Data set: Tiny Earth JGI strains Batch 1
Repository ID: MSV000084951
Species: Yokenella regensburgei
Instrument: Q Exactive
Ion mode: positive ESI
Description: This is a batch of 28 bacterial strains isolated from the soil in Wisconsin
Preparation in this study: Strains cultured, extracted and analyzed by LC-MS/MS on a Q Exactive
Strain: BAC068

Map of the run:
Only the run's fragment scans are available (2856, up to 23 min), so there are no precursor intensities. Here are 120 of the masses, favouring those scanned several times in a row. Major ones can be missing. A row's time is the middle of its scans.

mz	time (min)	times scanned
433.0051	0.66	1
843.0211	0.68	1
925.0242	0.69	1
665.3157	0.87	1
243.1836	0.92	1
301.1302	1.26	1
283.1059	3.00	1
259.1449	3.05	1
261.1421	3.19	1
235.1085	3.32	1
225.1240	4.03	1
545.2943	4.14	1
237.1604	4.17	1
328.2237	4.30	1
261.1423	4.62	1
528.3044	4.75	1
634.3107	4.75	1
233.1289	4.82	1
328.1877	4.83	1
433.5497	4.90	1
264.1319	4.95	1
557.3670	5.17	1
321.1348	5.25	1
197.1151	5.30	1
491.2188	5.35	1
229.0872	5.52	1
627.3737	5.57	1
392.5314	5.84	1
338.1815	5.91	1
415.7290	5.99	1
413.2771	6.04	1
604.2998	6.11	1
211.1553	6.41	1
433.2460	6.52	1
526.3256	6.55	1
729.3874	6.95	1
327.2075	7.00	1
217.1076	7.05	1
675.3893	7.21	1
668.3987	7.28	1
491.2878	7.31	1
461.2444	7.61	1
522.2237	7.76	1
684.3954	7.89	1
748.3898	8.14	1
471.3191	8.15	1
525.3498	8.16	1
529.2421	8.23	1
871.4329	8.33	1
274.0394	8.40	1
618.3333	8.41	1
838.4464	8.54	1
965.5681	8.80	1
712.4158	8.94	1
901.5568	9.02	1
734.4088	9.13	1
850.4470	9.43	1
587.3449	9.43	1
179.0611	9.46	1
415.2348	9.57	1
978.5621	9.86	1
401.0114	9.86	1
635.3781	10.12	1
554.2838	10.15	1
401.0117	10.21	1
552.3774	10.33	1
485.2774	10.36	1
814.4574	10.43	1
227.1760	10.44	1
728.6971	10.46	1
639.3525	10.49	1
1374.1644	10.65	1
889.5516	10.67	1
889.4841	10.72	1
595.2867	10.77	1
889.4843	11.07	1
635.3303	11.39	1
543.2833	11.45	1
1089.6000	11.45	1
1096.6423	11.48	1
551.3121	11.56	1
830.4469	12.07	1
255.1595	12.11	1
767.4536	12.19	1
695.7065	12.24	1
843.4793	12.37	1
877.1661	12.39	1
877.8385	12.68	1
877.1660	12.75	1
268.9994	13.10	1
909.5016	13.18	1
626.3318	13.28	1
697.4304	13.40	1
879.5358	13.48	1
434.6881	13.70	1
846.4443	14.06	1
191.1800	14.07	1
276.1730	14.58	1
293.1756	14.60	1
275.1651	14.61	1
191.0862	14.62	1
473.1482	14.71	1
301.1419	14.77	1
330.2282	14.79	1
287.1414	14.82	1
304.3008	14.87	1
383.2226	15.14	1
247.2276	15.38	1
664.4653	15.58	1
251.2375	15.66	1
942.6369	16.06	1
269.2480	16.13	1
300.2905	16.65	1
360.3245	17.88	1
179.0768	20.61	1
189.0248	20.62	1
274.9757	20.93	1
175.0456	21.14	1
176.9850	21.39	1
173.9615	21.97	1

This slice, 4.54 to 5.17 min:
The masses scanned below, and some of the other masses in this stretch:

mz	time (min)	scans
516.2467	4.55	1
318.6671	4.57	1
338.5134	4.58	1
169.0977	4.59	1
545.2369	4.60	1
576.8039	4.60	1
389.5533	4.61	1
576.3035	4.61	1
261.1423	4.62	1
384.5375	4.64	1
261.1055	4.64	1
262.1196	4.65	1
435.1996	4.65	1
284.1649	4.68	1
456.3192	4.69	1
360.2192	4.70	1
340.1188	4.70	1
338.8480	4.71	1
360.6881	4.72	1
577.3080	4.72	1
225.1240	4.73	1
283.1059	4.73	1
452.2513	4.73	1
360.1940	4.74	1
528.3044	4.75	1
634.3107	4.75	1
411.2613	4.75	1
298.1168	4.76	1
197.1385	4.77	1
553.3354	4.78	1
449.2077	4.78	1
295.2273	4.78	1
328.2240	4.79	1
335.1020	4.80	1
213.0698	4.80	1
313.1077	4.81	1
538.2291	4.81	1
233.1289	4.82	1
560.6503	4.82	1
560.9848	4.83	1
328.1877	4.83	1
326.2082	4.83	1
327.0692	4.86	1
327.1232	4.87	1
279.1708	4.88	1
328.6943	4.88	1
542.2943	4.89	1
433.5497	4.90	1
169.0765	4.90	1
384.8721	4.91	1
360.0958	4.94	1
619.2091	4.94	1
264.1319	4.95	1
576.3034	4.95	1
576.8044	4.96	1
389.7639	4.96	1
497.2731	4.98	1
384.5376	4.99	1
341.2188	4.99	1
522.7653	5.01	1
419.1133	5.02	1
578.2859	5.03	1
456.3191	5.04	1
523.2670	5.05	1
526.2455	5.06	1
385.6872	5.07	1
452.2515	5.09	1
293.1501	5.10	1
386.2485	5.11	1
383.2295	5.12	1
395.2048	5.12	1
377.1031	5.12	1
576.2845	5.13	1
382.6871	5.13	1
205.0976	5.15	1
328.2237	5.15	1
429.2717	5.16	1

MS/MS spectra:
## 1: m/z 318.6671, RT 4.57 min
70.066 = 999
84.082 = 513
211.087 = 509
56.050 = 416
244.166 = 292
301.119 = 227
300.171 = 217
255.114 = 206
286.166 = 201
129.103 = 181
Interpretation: By mass alone: 84.082 C5H10N+.

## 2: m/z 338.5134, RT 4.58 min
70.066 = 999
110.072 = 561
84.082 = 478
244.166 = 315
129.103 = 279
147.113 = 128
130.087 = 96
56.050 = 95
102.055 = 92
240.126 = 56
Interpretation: By mass alone: 130.087 C6H12NO2+, 129.103 C6H13N2O+, 110.072 C5H8N3+, 102.055 C4H8NO2+, 84.082 C5H10N+.

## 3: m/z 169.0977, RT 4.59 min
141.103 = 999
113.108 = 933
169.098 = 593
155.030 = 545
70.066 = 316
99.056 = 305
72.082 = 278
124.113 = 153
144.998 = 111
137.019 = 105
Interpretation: C8H13N2O2+; most likely C8H12N2O2 as [M+H]+. No structure assigned.
Structure candidates for C8H12N2O2 [M+H]+, most likely first:
Cyclo(-Ala-Pro), CC1N=C(O)C2CCCN2C1=O, p=0.45
other, p=0.55
Annotated peaks:
169.098 C8H13N2O2+ precursor
141.103 C7H13N2O+
113.108 C6H13N2+
99.056 C4H7N2O+
72.082 C4H10N+
70.066 C4H8N+

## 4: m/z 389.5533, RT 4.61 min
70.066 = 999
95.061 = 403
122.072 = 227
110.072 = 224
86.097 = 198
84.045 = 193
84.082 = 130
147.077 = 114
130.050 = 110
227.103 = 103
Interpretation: By mass alone: 147.077 C5H11N2O3+, 130.050 C5H8NO3+, 122.072 C6H8N3+, 110.072 C5H8N3+, 95.061 C5H7N2+, 86.097 C5H12N+, 84.082 C5H10N+, 84.045 C4H6NO+.

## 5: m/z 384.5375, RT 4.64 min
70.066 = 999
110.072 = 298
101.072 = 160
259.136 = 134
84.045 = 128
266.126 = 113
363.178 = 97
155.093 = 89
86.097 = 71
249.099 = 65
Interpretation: By mass alone: 155.093 C6H11N4O+, 110.072 C5H8N3+, 101.072 C4H9N2O+, 86.097 C5H12N+, 84.045 C4H6NO+.

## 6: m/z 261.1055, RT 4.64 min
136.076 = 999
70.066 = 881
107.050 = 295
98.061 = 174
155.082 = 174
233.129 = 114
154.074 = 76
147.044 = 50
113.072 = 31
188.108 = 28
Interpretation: By mass alone: 136.076 C8H10NO+, 107.050 C7H7O+, 98.061 C5H8NO+.

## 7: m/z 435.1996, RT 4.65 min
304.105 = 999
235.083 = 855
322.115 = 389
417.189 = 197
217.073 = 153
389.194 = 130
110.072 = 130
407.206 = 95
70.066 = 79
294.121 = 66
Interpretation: Candidate ion formulas, none certain: C19H27N6O6+ 0.69. The first would be C19H26N6O6 as [M+H]+. Assuming C19H27N6O6+: assigned product ions: 417.189 C19H25N6O5+, 407.206 C18H27N6O5+, 389.194 C18H25N6O4+, 322.115 C13H16N5O5+, 304.105 C13H14N5O4+, 294.121 C12H16N5O4+, 235.083 C10H11N4O3+, 217.073 C10H9N4O2+, 110.072 C5H8N3+, 70.066 C4H8N+. Mass differences fit H2O to 417.189, CH2O2 to 389.194.

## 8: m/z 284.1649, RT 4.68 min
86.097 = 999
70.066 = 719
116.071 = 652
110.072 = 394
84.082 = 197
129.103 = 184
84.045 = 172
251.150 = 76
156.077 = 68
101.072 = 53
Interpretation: By mass alone: 110.072 C5H8N3+, 86.097 C5H12N+, 84.082 C5H10N+, 84.045 C4H6NO+.

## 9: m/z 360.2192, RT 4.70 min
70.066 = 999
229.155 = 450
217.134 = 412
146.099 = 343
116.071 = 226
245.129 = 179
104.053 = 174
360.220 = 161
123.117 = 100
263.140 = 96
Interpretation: By mass alone: 123.117 C9H15+, 116.071 C5H10NO2+.

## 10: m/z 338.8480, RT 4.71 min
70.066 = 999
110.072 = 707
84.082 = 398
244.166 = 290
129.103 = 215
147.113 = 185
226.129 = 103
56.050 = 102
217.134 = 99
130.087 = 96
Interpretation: By mass alone: 130.087 C6H12NO2+, 129.103 C6H13N2O+, 110.072 C5H8N3+, 84.082 C5H10N+.

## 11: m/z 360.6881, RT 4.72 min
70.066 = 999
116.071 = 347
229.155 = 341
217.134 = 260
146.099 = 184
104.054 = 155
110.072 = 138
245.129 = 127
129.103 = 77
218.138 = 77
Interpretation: By mass alone: 129.103 C6H13N2O+, 116.071 C5H10NO2+, 110.072 C5H8N3+.

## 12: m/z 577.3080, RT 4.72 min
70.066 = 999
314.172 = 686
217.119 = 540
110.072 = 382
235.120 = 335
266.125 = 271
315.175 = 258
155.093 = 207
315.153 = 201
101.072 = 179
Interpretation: By mass alone: 110.072 C5H8N3+, 101.072 C4H9N2O+.

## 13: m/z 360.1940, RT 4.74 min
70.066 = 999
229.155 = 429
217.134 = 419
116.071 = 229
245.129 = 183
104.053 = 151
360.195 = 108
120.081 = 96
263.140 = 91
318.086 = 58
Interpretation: By mass alone: 120.081 C8H10N+, 116.071 C5H10NO2+.

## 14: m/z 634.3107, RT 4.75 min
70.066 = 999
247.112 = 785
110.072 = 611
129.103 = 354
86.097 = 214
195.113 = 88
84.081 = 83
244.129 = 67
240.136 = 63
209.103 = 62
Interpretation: By mass alone: 129.103 C6H13N2O+, 110.072 C5H8N3+, 86.097 C5H12N+, 84.081 C5H10N+.

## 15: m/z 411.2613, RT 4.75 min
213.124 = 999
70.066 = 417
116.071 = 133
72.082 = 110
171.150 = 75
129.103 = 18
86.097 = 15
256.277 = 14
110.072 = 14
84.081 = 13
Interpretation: Likely CC(C)C(N)C(=O)NC(C(=O)N1CCCC1C(=O)N1CCCC1C(=O)O)C(C)C or a close isomer (C20H34N4O5, [M+H]+). Likely class: Polypeptides.
Annotated peaks:
213.124 C10H17N2O3+
171.150 C9H19N2O+
116.071 C5H10NO2+
72.082 C4H10N+
70.066 C4H8N+

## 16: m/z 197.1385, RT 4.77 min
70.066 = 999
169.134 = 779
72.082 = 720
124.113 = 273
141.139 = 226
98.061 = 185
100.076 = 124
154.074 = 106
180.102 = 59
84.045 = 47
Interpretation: By mass alone: 169.134 C9H17N2O+, 141.139 C8H17N2+, 124.113 C8H14N+, 100.076 C5H10NO+, 98.061 C5H8NO+.

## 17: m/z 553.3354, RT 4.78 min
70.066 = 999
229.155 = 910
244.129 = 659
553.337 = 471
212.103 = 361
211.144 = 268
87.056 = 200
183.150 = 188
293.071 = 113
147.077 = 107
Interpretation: C26H45N6O7+; most likely C26H44N6O7 as [M+H]+. No structure assigned.
Structure candidates for C26H44N6O7 [M+H]+, most likely first:
CC(C)CC(N)C(=O)N1CCCC1C(=O)NC(C(=O)N1CCCC1C(=O)NC(CCC(N)=O)C(=O)O)C(C)C, p=0.20
other, p=0.80
Annotated peaks:
553.337 C26H45N6O7+ precursor
244.129 C10H18N3O4+
229.155 C11H21N2O3+
212.103 C9H14N3O3+
211.144 C11H19N2O2+
183.150 C10H19N2O+
147.077 C5H11N2O3+
87.056 C3H7N2O+
70.066 C4H8N+

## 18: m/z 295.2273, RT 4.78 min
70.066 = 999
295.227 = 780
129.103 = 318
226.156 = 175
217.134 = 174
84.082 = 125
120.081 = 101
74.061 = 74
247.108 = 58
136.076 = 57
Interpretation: By mass alone: 84.082 C5H10N+.

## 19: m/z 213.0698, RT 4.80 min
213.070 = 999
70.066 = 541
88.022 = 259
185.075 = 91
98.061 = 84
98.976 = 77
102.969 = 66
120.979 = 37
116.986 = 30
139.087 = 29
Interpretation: Tentatively 5-thia-1,7-diazatricyclo[7.3.0.03,7]dodecane-2,8-dione, O=C1C2CSCN2C(=O)C2CCCN12 or a related isomer (C9H12N2O2S, [M+H]+). Likely class: Carboxylic acids and derivatives.
Structure candidates for C9H12N2O2S [M+H]+, most likely first:
5-thia-1,7-diazatricyclo[7.3.0.03,7]dodecane-2,8-dione, O=C1C2CSCN2C(=O)C2CCCN12, p=0.39
other, p=0.61
Annotated peaks:
213.070 C9H13N2O2S+ precursor
185.075 C8H13N2OS+
139.087 C7H11N2O+
98.061 C5H8NO+
88.022 C3H6NS+
70.066 C4H8N+

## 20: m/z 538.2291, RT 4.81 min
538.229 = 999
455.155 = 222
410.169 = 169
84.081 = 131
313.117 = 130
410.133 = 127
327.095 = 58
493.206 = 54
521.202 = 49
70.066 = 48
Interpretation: Ion formula probably C25H33N5NaO7+.
Annotated peaks:
538.229 C25H33N5NaO7+ precursor
521.202 C25H30N4NaO7+
493.206 C24H30N4NaO6+
455.155 C20H24N4NaO7+
410.133 C19H21N3NaO6+
327.095 C12H15N4O7+
313.117 C15H18N2NaO4+
84.081 C5H10N+
70.066 C4H8N+

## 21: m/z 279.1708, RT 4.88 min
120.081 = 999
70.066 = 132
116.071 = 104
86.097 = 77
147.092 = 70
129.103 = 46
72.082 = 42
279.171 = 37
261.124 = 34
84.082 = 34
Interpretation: Tentatively H-Leu-Phe-OH, CC(C)CC(N)C(=O)NC(Cc1ccccc1)C(=O)O or a related isomer (C15H22N2O3, [M+H]+). Likely class: Carboxylic acids and derivatives.
Structure candidates for C15H22N2O3 [M+H]+, most likely first:
H-Leu-Phe-OH, CC(C)CC(N)C(=O)NC(Cc1ccccc1)C(=O)O, p=0.24
Phenylalanylisoleucine, CCC(C)C(NC(=O)C(N)Cc1ccccc1)C(=O)O, p=0.11
H-Ile-Phe, CCC(C)C(N)C(=O)NC(Cc1ccccc1)C(=O)O, p=0.08
H-Phe-Leu-OH, CC(C)CC(NC(=O)C(N)Cc1ccccc1)C(=O)O, p=0.03
other, p=0.54
Annotated peaks:
279.171 C15H23N2O3+ precursor
147.092 C9H11N2+
129.103 C6H13N2O+
120.081 C8H10N+
116.071 C5H10NO2+
86.097 C5H12N+
72.082 C4H10N+
70.066 C4H8N+

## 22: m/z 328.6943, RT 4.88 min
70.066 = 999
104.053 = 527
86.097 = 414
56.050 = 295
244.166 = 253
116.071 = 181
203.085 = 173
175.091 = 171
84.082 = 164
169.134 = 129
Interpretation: By mass alone: 116.071 C5H10NO2+, 86.097 C5H12N+.

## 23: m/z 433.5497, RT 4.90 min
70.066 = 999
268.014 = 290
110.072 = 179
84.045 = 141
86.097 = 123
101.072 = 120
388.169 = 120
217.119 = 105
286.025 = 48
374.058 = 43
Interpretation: By mass alone: 110.072 C5H8N3+, 101.072 C4H9N2O+, 86.097 C5H12N+, 84.045 C4H6NO+.

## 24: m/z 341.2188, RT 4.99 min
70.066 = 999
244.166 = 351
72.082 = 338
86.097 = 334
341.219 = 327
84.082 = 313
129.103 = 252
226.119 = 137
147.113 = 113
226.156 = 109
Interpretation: Tentatively prolylprolyllysine, NCCCCC(NC(=O)C1CCCN1C(=O)C1CCCN1)C(=O)O or a related isomer (C16H28N4O4, [M+H]+). Likely class: Polypeptides.
Annotated peaks:
341.219 C16H29N4O4+ precursor
244.166 C11H22N3O3+
226.156 C11H20N3O2+
226.119 C10H16N3O3+
147.113 C6H15N2O2+
129.103 C6H13N2O+
86.097 C5H12N+
84.082 C5H10N+
72.082 C4H10N+
70.066 C4H8N+

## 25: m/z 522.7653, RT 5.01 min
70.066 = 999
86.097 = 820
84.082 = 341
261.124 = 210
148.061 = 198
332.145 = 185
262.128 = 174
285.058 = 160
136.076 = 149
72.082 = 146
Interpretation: By mass alone: 148.061 C5H10NO4+, 136.076 C8H10NO+, 86.097 C5H12N+, 84.082 C5H10N+.

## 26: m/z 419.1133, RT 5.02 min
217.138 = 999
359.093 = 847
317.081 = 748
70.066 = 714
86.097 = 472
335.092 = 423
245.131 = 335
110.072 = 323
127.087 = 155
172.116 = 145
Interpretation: Candidate ion formulas, none certain: C16H23N2O9S+ 0.19. Mass differences fit C2H4O2 to 359.093. By mass alone: 127.087 C6H11N2O+, 110.072 C5H8N3+.

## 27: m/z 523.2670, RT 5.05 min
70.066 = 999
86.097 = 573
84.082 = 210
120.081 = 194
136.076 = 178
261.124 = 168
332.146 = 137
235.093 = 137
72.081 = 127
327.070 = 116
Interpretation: By mass alone: 136.076 C8H10NO+, 120.081 C8H10N+, 86.097 C5H12N+, 84.082 C5H10N+, 72.081 C4H10N+.

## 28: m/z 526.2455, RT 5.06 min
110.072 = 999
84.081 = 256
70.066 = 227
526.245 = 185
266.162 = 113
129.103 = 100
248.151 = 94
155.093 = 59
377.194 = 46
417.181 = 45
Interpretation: Ion formula probably C22H36N7O6S+.
Annotated peaks:
526.245 C22H36N7O6S+ precursor
417.181 C17H29N4O6S+
377.194 C17H25N6O4+
155.093 C6H11N4O+
129.103 C6H13N2O+
110.072 C5H8N3+
84.081 C5H10N+
70.066 C4H8N+

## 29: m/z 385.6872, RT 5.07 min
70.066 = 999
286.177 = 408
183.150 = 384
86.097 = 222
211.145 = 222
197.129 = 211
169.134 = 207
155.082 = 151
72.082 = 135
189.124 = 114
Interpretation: By mass alone: 169.134 C9H17N2O+, 155.082 C7H11N2O2+, 86.097 C5H12N+.

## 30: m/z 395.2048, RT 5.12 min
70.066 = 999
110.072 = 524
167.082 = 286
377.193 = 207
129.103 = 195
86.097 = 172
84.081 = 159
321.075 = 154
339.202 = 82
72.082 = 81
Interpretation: Ion formula probably C17H27N6O5+.
Annotated peaks:
167.082 C8H11N2O2+
129.103 C6H13N2O+
110.072 C5H8N3+
86.097 C5H12N+
84.081 C5H10N+
72.082 C4H10N+
70.066 C4H8N+

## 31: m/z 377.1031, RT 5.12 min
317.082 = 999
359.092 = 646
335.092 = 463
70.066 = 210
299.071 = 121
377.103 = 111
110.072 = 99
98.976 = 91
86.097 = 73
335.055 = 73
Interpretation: Mass differences fit H2O to 359.092, C2H2O to 335.092, C2H4O2 to 317.082. By mass alone: 110.072 C5H8N3+, 86.097 C5H12N+.

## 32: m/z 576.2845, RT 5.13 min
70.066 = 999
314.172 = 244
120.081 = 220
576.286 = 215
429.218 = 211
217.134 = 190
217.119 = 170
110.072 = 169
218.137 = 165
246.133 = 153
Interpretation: By mass alone: 120.081 C8H10N+, 110.072 C5H8N3+.

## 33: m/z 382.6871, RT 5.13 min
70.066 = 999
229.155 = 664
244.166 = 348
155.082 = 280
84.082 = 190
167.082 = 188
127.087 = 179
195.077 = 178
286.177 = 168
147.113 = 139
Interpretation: By mass alone: 167.082 C8H11N2O2+, 155.082 C7H11N2O2+, 147.113 C6H15N2O2+, 127.087 C6H11N2O+, 84.082 C5H10N+.

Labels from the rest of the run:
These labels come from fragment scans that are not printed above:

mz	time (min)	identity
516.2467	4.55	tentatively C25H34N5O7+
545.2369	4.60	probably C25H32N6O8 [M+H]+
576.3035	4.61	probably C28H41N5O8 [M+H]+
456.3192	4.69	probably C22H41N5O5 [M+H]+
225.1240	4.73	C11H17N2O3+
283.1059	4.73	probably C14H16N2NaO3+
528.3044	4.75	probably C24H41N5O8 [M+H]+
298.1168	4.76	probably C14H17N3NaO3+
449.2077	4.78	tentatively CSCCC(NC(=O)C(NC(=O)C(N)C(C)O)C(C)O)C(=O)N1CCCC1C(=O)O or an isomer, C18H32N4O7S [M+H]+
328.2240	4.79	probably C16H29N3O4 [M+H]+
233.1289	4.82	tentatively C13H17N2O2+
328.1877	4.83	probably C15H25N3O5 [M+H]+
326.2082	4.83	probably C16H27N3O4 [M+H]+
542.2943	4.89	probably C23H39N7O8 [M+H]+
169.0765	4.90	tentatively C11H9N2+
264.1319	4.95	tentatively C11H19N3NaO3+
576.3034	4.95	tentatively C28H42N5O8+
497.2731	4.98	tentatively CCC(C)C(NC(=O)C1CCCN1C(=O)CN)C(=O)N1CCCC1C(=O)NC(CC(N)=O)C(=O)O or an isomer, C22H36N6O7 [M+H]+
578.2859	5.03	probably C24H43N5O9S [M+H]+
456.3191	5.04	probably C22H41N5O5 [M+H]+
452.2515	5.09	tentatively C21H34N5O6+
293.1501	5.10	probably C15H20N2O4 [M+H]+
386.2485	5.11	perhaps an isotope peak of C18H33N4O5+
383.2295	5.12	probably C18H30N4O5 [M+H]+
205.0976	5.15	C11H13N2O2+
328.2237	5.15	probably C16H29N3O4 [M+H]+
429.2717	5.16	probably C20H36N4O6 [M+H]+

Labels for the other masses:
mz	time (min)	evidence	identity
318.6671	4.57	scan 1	unlabelled
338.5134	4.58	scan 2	unlabelled
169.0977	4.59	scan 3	probably C8H12N2O2 [M+H]+
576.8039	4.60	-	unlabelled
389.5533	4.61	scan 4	unlabelled
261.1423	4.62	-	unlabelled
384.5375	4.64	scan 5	unlabelled
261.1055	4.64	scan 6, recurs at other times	unlabelled (perhaps background, or a peak's tail)
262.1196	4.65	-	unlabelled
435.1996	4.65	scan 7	unlabelled
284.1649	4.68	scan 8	unlabelled
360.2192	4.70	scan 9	unlabelled
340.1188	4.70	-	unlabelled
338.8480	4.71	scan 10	unlabelled
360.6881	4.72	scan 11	unlabelled
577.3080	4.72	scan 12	unlabelled
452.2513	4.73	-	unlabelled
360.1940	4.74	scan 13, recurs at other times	unlabelled (perhaps background, or a peak's tail)
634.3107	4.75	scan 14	unlabelled
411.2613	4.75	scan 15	likely CC(C)C(N)C(=O)NC(C(=O)N1CCCC1C(=O)N1CCCC1C(=O)O)C(C)C or an isomer, C20H34N4O5 [M+H]+
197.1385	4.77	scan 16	unlabelled
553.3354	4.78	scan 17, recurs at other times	probably C26H44N6O7 [M+H]+ (perhaps background, or a peak's tail)
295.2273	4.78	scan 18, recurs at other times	unlabelled (perhaps background, or a peak's tail)
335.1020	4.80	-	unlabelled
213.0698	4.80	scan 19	tentatively 5-thia-1,7-diazatricyclo[7.3.0.03,7]dodecane-2,8-dione or an isomer, C9H12N2O2S [M+H]+
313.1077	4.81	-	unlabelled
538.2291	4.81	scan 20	tentatively C25H33N5NaO7+
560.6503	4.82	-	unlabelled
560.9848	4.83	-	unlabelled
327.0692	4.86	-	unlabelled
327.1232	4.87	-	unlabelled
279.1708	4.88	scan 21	tentatively H-Leu-Phe-OH or an isomer, C15H22N2O3 [M+H]+
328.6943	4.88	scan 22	unlabelled
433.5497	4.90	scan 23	unlabelled
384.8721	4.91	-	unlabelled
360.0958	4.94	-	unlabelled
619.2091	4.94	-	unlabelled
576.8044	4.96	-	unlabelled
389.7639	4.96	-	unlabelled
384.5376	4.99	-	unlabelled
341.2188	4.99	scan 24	tentatively prolylprolyllysine or an isomer, C16H28N4O4 [M+H]+
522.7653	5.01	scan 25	unlabelled
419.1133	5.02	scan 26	unlabelled
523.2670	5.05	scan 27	unlabelled
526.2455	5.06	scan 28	tentatively C22H36N7O6S+
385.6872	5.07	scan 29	unlabelled
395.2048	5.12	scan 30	tentatively C17H27N6O5+
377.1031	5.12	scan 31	unlabelled
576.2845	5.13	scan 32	unlabelled
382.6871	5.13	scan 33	unlabelled